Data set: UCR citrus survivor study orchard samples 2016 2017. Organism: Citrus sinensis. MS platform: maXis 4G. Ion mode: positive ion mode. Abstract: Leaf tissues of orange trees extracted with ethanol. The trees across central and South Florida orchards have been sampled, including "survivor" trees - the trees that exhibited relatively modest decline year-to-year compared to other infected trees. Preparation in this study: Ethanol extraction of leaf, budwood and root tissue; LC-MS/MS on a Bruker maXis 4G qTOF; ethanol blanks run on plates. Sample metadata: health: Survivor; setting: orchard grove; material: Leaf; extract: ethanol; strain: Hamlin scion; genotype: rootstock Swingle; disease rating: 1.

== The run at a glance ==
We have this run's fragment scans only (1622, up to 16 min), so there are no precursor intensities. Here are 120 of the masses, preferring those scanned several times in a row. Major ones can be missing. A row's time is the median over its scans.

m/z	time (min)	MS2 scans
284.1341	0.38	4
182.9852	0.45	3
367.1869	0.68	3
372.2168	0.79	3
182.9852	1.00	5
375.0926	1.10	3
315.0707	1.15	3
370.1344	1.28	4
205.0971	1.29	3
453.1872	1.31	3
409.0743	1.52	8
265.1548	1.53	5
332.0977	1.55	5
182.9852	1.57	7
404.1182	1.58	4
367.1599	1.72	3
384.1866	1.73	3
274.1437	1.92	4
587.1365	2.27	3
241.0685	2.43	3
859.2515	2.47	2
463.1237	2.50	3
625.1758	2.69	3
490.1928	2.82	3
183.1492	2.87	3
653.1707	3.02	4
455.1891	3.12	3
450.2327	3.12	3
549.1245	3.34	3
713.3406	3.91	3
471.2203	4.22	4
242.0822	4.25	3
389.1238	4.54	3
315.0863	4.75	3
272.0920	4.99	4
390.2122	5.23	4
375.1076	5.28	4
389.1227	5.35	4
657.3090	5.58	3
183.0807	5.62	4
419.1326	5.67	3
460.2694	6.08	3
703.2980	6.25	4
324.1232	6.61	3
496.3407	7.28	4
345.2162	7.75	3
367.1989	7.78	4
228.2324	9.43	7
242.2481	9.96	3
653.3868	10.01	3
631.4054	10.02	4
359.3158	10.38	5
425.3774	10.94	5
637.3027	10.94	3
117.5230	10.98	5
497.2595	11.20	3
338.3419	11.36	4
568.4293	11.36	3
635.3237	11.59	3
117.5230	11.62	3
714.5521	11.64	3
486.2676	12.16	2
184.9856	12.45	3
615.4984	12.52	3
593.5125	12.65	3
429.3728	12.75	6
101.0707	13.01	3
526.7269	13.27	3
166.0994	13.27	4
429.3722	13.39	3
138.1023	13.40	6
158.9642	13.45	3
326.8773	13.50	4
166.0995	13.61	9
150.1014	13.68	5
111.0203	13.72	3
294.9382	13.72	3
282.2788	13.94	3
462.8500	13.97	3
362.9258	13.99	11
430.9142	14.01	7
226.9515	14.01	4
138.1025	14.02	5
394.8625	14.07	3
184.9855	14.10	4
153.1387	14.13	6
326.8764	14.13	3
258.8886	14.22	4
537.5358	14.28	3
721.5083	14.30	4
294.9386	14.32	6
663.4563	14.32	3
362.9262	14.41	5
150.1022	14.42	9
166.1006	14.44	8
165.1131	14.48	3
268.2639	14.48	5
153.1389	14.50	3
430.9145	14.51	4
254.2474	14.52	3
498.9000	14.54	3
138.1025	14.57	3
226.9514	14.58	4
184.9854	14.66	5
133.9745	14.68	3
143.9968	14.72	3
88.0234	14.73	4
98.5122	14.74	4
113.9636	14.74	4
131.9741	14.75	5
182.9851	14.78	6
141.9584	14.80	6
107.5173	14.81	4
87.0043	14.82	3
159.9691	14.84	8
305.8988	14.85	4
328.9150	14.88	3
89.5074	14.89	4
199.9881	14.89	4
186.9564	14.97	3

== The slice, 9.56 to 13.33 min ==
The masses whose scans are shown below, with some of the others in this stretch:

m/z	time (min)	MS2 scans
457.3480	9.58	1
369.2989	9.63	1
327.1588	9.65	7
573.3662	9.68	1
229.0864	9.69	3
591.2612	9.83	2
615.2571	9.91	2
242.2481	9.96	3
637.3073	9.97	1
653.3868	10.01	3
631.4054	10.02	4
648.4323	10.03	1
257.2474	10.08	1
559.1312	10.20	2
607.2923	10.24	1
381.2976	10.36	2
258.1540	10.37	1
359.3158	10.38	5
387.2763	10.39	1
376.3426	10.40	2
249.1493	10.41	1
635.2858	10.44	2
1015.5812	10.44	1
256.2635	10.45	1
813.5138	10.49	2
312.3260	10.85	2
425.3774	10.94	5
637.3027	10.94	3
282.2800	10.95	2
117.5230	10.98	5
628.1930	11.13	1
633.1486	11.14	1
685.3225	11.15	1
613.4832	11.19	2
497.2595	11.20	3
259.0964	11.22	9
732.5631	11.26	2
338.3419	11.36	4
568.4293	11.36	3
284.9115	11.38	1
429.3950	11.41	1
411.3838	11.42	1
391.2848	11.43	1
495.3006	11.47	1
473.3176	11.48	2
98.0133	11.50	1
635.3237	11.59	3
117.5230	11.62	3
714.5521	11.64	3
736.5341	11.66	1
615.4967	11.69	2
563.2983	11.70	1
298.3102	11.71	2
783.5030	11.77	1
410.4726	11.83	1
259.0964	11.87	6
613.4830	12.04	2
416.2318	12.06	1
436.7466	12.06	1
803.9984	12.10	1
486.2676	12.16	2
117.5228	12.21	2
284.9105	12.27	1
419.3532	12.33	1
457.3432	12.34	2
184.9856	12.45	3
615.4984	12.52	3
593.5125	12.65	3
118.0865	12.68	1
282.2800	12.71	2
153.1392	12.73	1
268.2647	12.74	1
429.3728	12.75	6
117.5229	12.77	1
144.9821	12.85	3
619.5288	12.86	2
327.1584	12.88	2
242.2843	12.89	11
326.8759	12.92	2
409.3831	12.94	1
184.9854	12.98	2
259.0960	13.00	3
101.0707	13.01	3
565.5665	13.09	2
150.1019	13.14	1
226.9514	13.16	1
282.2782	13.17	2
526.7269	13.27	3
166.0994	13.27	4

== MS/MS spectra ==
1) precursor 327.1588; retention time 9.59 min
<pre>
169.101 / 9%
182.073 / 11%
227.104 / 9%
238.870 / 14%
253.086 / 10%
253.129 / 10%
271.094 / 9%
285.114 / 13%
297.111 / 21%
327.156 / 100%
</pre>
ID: Neutral losses: C4H8 to 271.094. Likely formula C20H22O4 ([M+H]+, ion C20H23O4+).

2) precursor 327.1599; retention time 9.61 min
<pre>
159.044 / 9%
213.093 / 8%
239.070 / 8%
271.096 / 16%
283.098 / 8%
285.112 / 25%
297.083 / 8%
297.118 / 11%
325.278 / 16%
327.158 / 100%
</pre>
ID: Neutral losses: C3H6 to 285.112, C4H8 to 271.096. Ion formula probably C20H23O4+.

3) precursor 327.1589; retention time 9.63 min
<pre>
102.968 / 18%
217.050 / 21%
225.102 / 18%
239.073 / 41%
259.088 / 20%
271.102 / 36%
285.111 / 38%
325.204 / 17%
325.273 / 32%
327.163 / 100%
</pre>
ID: Neutral losses: C3H6 to 285.111. No confident formula. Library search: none.

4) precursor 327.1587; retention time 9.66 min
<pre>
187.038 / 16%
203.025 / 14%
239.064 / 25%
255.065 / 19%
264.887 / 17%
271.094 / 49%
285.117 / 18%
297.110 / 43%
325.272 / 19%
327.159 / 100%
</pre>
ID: The ion is C20H23O4+. Some main peaks are unassigned, so the spectrum may be mixed.

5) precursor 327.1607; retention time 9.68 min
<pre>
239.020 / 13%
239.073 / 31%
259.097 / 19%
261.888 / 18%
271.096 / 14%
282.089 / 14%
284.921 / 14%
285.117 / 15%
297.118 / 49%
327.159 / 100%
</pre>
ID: Neutral losses: C4H8 to 271.096, C5H8 to 259.097. Ion formula probably C20H23O4+. Some main peaks are unassigned, so the spectrum may be mixed.

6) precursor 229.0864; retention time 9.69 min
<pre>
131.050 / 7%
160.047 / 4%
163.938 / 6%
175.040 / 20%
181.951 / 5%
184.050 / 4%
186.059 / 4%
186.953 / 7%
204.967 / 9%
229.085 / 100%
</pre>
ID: Ion formula probably C14H13O3+.

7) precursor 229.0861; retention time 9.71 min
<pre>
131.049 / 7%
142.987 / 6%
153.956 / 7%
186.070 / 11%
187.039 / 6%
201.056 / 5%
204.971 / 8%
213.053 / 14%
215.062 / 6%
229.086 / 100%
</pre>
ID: Neutral losses: C3H6 to 187.039. Fragments: 213.053 C13H9O3+, 131.049 C9H7O+. Likely formula C14H12O3 ([M+H]+, ion C14H13O3+).

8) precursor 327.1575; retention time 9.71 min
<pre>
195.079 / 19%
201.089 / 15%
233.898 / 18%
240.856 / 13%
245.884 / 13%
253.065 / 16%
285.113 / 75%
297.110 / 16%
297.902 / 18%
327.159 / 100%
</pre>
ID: Ion formula probably C20H23O4+. A better scan would help confirm this.

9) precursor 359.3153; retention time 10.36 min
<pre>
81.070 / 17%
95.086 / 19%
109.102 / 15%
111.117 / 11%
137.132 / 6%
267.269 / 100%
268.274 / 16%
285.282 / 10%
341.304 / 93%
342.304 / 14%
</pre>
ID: The ion is C21H43O4+. (p = 1.00)

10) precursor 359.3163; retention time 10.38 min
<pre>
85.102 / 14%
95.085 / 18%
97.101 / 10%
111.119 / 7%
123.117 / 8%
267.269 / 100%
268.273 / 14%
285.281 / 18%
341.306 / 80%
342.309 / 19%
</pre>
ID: Fragment formulas: 341.306 C21H41O3+, 267.269 C18H35O+, 95.085 C7H11+. The ion is C21H43O4+. (p = 1.00) Class: Glycerolipids.

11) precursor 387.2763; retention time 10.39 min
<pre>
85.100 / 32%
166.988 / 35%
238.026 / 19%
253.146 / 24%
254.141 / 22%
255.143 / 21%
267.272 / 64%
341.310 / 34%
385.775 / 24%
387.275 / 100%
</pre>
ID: Low-mass fragments fit 85.100 C6H13+. No confident formula. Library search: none.

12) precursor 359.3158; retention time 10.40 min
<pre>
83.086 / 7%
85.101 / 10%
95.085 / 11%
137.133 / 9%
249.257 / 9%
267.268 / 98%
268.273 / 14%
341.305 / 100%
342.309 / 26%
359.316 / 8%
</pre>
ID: Fragment formulas: 341.305 C21H41O3+, 267.268 C18H35O+, 95.085 C7H11+, 85.101 C6H13+. The ion is C21H43O4+. (p = 1.00)

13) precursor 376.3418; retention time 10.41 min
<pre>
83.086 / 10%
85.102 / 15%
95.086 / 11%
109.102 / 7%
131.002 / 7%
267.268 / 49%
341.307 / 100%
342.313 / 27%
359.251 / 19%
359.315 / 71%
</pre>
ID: Neutral losses: NH3 to 359.315. Fragments: 359.315 C21H43O4+, 341.307 C21H41O3+, 267.268 C18H35O+, 85.102 C6H13+. Likely the lipid MG 18:0 (C21H42O4, [M+NH4]+). (p = 0.71)

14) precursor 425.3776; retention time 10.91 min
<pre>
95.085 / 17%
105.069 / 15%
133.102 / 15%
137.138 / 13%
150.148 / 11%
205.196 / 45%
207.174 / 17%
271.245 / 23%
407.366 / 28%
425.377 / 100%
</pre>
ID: The ion is C30H49O+. (p = 0.91)

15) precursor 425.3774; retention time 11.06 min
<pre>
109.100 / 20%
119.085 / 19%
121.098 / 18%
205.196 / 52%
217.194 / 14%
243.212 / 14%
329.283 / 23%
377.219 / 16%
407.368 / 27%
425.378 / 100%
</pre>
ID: The ion is C30H49O+. (p = 0.99).
Chance of each structure for C30H52O3 [M+H-2H2O]+:
- Protopanaxadiol, CC(C)=CCCC(C)(O)C1CCC2(C)C1C(O)CC1C3(C)CCC(O)C(C)(C)C3CCC12C (0.20)
- other (0.80)

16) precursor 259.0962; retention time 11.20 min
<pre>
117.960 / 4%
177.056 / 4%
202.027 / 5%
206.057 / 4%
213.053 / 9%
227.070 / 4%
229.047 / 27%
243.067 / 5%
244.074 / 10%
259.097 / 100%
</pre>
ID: Likely formula C15H14O4 ([M+H]+, ion C15H15O4+). (p = 0.76).
Chance of each structure for C15H14O4 [M+H]+:
- 5-Methoxyseselin, COc1cc2c(c3oc(=O)ccc13)C=CC(C)(C)O2 (0.24)
- Xanthoxyletin, COc1c2c(cc3oc(=O)ccc13)OC(C)(C)C=C2 (0.13)
- Luvangetin, COc1c2c(cc3ccc(=O)oc13)C=CC(C)(C)O2 (0.05)
- other (0.58)

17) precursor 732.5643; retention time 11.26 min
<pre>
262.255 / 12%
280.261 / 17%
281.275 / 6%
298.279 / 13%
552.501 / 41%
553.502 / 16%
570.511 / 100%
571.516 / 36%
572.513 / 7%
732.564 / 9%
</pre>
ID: Assigned product ions: 570.511 C34H68NO5+, 552.501 C34H66NO4+, 280.261 C18H34NO+, 262.255 C18H32N+. Likely formula C40H77NO10 ([M+H]+, ion C40H78NO10+). (p = 0.95)

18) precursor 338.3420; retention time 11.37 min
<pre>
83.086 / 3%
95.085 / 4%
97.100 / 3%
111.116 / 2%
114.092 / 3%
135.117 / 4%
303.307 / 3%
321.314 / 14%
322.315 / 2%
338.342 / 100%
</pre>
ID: Lipid FA 22:1 amide (C22H43NO, [M+H]+); chains and positions are not fixed. (p = 0.95)

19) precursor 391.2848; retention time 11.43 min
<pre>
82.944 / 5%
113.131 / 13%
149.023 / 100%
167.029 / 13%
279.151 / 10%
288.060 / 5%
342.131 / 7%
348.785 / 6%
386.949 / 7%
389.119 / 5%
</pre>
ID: Assigned ions: 149.023 C8H5O3+, 113.131 C8H17+. Likely formula C24H38O4 ([M+H]+, ion C24H39O4+). (p = 0.90).
Chance of each structure for C24H38O4 [M+H]+:
- Dioctyl Phthalate, CCCCCCCCOC(=O)c1ccccc1C(=O)OCCCCCCCC (0.06)
- 2-hexadecoxycarbonylbenzoic acid, CCCCCCCCCCCCCCCCOC(=O)c1ccccc1C(=O)O (0.04)
- other (0.90)

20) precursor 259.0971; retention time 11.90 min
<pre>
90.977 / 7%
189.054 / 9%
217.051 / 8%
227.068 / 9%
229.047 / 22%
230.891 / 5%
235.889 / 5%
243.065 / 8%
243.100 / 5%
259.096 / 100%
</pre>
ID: Fragments: 243.065 C14H11O4+, 229.047 C13H9O4+, 227.068 C14H11O3+, 189.054 C11H9O3+. The ion is C15H15O4+. (p = 1.00). Class: Coumarins and derivatives.
Chance of each structure for C15H14O4 [M+H]+:
- Xanthoxyletin, COc1c2c(cc3oc(=O)ccc13)OC(C)(C)C=C2 (0.25)
- Alloxanthoxyletin, COc1cc2oc(=O)ccc2c2c1C=CC(C)(C)O2 (0.08)
- 5-Methoxyseselin, COc1cc2c(c3oc(=O)ccc13)C=CC(C)(C)O2 (0.07)
- 5-methoxy-2,2-dimethylpyrano[3,2-h]chromen-9-one, COc1cc2ccc(=O)oc2c2c1C=CC(C)(C)O2 (0.06)
- other (0.54)

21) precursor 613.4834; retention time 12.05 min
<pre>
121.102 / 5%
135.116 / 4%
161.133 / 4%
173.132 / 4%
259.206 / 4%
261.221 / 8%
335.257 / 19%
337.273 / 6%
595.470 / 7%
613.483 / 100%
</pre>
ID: Likely formula C39H64O5 ([M+H]+, ion C39H65O5+). (p = 0.94) Class: Glycerolipids.

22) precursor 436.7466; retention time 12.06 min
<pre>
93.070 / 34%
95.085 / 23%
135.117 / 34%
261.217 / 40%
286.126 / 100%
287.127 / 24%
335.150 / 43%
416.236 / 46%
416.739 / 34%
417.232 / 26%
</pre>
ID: Neutral losses: HF to 416.739. Low-mass fragments fit 135.117 C10H15+, 93.070 C7H9+. No confident formula. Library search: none.

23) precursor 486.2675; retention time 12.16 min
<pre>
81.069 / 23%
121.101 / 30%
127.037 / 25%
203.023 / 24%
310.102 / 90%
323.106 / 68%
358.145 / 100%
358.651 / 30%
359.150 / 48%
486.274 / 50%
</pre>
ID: Low-mass fragments fit 121.101 C9H13+. No confident formula. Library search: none.

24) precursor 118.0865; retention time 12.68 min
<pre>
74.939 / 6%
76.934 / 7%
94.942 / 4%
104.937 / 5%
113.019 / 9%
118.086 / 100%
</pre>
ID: Ion formula probably C5H12NO2+.

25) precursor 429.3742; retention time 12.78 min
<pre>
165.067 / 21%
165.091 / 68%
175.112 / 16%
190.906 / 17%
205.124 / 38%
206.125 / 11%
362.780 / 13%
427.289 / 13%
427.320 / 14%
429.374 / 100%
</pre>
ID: The ion is C29H49O2+. A better scan would help confirm this.

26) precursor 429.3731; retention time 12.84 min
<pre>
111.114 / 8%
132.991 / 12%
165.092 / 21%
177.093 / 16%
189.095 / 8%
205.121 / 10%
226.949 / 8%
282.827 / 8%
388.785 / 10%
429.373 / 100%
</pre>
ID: Ion formula probably C29H49O2+.

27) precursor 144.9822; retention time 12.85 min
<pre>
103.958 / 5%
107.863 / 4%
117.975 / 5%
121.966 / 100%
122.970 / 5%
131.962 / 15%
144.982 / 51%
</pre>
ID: Reads as inorganic or metal-containing ion. (p = 0.80)

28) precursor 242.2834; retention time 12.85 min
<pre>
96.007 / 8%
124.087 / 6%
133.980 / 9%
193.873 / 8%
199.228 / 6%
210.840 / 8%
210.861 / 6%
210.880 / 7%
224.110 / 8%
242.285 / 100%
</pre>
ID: Ion formula probably C16H36N+. A better scan would help confirm this.

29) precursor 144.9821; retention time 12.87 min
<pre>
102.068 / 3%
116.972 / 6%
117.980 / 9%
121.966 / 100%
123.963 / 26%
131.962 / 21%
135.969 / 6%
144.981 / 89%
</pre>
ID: Reads as inorganic or metal-containing ion. (p = 0.80)

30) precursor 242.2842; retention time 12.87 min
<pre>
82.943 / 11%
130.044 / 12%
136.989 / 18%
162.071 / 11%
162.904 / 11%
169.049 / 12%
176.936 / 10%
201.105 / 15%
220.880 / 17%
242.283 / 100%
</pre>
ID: Ion formula probably C16H36N+.

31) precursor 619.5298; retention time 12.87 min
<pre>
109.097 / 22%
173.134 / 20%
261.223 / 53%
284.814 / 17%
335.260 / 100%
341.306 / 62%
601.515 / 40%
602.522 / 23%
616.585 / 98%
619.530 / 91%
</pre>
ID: Peaks explained: 601.515 C39H69O4+, 341.306 C21H41O3+, 335.260 C21H35O3+, 261.223 C18H29O+. Ion formula probably C39H71O5+.

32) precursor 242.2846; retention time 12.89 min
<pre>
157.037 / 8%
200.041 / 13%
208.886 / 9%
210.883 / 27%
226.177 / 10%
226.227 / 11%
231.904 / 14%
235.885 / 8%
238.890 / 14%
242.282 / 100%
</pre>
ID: Ion formula probably C16H36N+.

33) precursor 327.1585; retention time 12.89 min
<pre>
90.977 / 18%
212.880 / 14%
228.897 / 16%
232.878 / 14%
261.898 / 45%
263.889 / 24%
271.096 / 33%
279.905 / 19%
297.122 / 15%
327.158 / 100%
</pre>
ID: Neutral losses: C4H8 to 271.096. Ion formula probably C20H23O4+. A better scan would help confirm this. Some main peaks are unassigned, so the spectrum may be mixed.

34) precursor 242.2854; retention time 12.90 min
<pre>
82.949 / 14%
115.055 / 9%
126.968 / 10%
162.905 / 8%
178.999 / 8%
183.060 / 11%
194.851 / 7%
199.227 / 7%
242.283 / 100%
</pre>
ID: Ion formula probably C16H36N+. A better scan would help confirm this.

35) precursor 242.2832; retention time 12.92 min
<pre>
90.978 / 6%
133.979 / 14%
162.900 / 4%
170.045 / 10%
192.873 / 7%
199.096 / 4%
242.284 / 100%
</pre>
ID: Ion formula probably C16H36N+.

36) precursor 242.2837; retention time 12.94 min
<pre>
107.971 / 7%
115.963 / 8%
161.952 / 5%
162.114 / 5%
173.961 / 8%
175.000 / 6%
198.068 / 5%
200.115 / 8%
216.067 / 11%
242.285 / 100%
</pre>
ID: Ion formula probably C16H36N+.

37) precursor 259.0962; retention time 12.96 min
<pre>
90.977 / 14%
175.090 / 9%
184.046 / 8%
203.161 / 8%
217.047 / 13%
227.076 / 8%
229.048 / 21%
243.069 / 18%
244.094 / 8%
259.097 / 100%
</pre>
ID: Fragments: 229.048 C13H9O4+, 217.047 C12H9O4+. Likely formula C15H14O4 ([M+H]+, ion C15H15O4+).

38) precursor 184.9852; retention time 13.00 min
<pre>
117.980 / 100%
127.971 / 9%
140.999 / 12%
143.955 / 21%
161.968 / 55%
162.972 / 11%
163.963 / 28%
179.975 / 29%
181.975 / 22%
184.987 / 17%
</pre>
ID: Reads as inorganic or metal-containing ion. (p = 0.80)

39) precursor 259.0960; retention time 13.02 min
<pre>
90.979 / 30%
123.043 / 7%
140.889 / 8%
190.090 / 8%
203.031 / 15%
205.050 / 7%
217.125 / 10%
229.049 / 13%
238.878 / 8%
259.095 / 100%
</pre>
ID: Peaks explained: 229.049 C13H9O4+, 123.043 C7H7O2+. Ion formula probably C15H15O4+.

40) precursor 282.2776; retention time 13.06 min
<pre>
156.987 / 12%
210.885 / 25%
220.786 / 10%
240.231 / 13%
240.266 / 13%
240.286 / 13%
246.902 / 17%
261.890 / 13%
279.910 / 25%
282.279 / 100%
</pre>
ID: Neutral losses: C2H2O to 240.266, C3H6 to 240.231. Ion formula probably C18H36NO+. A better scan would help confirm this.

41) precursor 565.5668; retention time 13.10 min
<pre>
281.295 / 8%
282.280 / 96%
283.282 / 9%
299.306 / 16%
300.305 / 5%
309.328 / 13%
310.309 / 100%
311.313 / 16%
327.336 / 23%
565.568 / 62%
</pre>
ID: Likely N-[2-(hexadecanoylamino)ethyl]octadecanamide, CCCCCCCCCCCCCCCCCC(=O)NCCNC(=O)CCCCCCCCCCCCCCC or a close isomer (C36H72N2O2, [M+H]+). (p = 0.72)

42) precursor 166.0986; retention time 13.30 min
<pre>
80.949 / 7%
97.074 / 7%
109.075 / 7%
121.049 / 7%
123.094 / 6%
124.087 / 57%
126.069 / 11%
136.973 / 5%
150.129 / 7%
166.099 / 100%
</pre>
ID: Neutral losses: C2H2O to 124.087, HNCO to 123.094. Ion formula probably C8H12N3O+. A better scan would help confirm this. (p = 0.75).
Chance of each structure for C8H11N3O [M+H]+:
- N-(2,5-dimethylpyrimidin-4-yl)acetamide, CC(=O)Nc1nc(C)ncc1C (in silico) (0.06)
- CC(=O)Nc1cnc(C)nc1C (in silico) (0.03)
- CC(=O)Nc1nc(C)cnc1C (in silico) (0.03)
- other (0.88)

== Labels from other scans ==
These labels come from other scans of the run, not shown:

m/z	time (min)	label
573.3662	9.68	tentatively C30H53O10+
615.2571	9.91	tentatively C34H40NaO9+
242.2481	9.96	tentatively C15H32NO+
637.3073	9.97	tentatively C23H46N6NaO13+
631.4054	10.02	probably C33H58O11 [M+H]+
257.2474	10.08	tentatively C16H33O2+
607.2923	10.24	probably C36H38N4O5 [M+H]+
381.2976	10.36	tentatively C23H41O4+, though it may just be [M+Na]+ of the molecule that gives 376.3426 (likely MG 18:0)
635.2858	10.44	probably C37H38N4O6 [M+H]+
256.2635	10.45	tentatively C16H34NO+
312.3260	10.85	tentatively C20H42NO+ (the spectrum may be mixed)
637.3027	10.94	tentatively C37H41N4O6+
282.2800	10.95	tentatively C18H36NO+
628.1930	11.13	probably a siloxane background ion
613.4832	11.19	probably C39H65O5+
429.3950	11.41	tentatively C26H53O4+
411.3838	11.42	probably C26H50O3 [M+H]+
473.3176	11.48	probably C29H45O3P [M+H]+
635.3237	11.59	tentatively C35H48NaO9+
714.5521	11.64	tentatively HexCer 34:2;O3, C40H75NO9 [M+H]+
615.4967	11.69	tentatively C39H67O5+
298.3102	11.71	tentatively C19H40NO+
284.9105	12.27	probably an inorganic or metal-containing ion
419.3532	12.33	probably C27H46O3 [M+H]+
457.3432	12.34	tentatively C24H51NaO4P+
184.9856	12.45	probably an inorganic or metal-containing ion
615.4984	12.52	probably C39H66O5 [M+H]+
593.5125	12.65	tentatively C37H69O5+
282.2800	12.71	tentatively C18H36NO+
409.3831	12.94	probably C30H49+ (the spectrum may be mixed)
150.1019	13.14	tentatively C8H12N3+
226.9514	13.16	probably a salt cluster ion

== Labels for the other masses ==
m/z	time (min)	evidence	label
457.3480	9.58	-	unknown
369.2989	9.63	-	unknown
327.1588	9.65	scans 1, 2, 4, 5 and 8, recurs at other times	probably C20H22O4 [M+H]+ (perhaps background, or a peak's tail)
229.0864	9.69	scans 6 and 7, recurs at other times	probably C14H12O3 [M+H]+ (perhaps background, or a peak's tail)
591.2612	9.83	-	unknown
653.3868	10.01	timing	probably [M+Na]+ of the molecule that gives 631.4054 (C33H58O11)
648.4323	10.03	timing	probably [M+NH4]+ of the molecule that gives 631.4054 (C33H58O11)
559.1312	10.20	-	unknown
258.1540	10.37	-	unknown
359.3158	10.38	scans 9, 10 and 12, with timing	probably [M+H]+ of the molecule that gives 376.3426 (likely MG 18:0)
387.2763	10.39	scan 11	unknown
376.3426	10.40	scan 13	likely MG 18:0, C21H42O4 [M+NH4]+
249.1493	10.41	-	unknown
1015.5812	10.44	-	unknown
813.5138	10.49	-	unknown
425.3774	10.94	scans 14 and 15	C30H49O+
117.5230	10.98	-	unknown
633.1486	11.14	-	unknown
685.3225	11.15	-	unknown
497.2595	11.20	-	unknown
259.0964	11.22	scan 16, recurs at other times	probably C15H14O4 [M+H]+ (perhaps background, or a peak's tail)
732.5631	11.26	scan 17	probably C40H77NO10 [M+H]+
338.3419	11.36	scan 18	FA 22:1 amide, C22H43NO [M+H]+, usually a lab contaminant
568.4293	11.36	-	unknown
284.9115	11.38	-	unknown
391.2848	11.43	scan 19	probably C24H38O4 [M+H]+
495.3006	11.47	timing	probably [M+Na]+ of the molecule that gives 473.3176 (C29H45O3P)
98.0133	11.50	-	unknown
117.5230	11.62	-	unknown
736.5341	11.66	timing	probably [M+Na]+ of the molecule that gives 714.5521 (tentatively HexCer 34:2;O3)
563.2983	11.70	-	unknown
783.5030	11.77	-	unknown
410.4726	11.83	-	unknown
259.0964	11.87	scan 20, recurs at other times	C15H15O4+ (perhaps background, or a peak's tail)
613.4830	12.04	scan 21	probably C39H64O5 [M+H]+
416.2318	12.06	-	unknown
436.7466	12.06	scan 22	unknown
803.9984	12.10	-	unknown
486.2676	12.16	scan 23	unknown
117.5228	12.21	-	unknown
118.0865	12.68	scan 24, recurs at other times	tentatively C5H12NO2+ (perhaps background, or a peak's tail)
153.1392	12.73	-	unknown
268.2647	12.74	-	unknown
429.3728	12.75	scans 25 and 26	probably C29H49O2+
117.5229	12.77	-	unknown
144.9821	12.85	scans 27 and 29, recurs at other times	probably an inorganic or metal-containing ion (perhaps background, or a peak's tail)
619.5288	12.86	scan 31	tentatively C39H71O5+
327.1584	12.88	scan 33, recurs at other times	tentatively C20H23O4+ (the spectrum may be mixed) (perhaps background, or a peak's tail)
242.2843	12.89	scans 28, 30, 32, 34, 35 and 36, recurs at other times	tentatively C16H36N+ (perhaps background, or a peak's tail)
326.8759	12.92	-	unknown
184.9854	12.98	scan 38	probably an inorganic or metal-containing ion
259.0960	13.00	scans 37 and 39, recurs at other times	probably C15H14O4 [M+H]+ (perhaps background, or a peak's tail)
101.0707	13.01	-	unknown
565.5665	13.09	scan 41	likely N-[2-(hexadecanoylamino)ethyl]octadecanamide or an isomer, C36H72N2O2 [M+H]+, usually a lab contaminant
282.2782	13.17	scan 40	tentatively C18H36NO+
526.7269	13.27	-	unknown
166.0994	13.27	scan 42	tentatively C8H12N3O+

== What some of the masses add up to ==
- At 10.02 min, 3 masses probably come from one molecule, C33H58O11: 631.4054 [M+H]+, 653.3868 [M+Na]+ and 648.4323 [M+NH4]+.
- At 10.40 min, 2 masses probably come from one molecule, likely MG 18:0 (C21H42O4): 376.3426 [M+NH4]+ and 359.3158 [M+H]+.
- At 11.48 min, 2 masses probably come from one molecule, C29H45O3P: 473.3176 [M+H]+ and 495.3006 [M+Na]+.
- At 11.64 min, 2 masses probably come from one molecule, tentatively HexCer 34:2;O3 (C40H75NO9): 714.5521 [M+H]+ and 736.5341 [M+Na]+.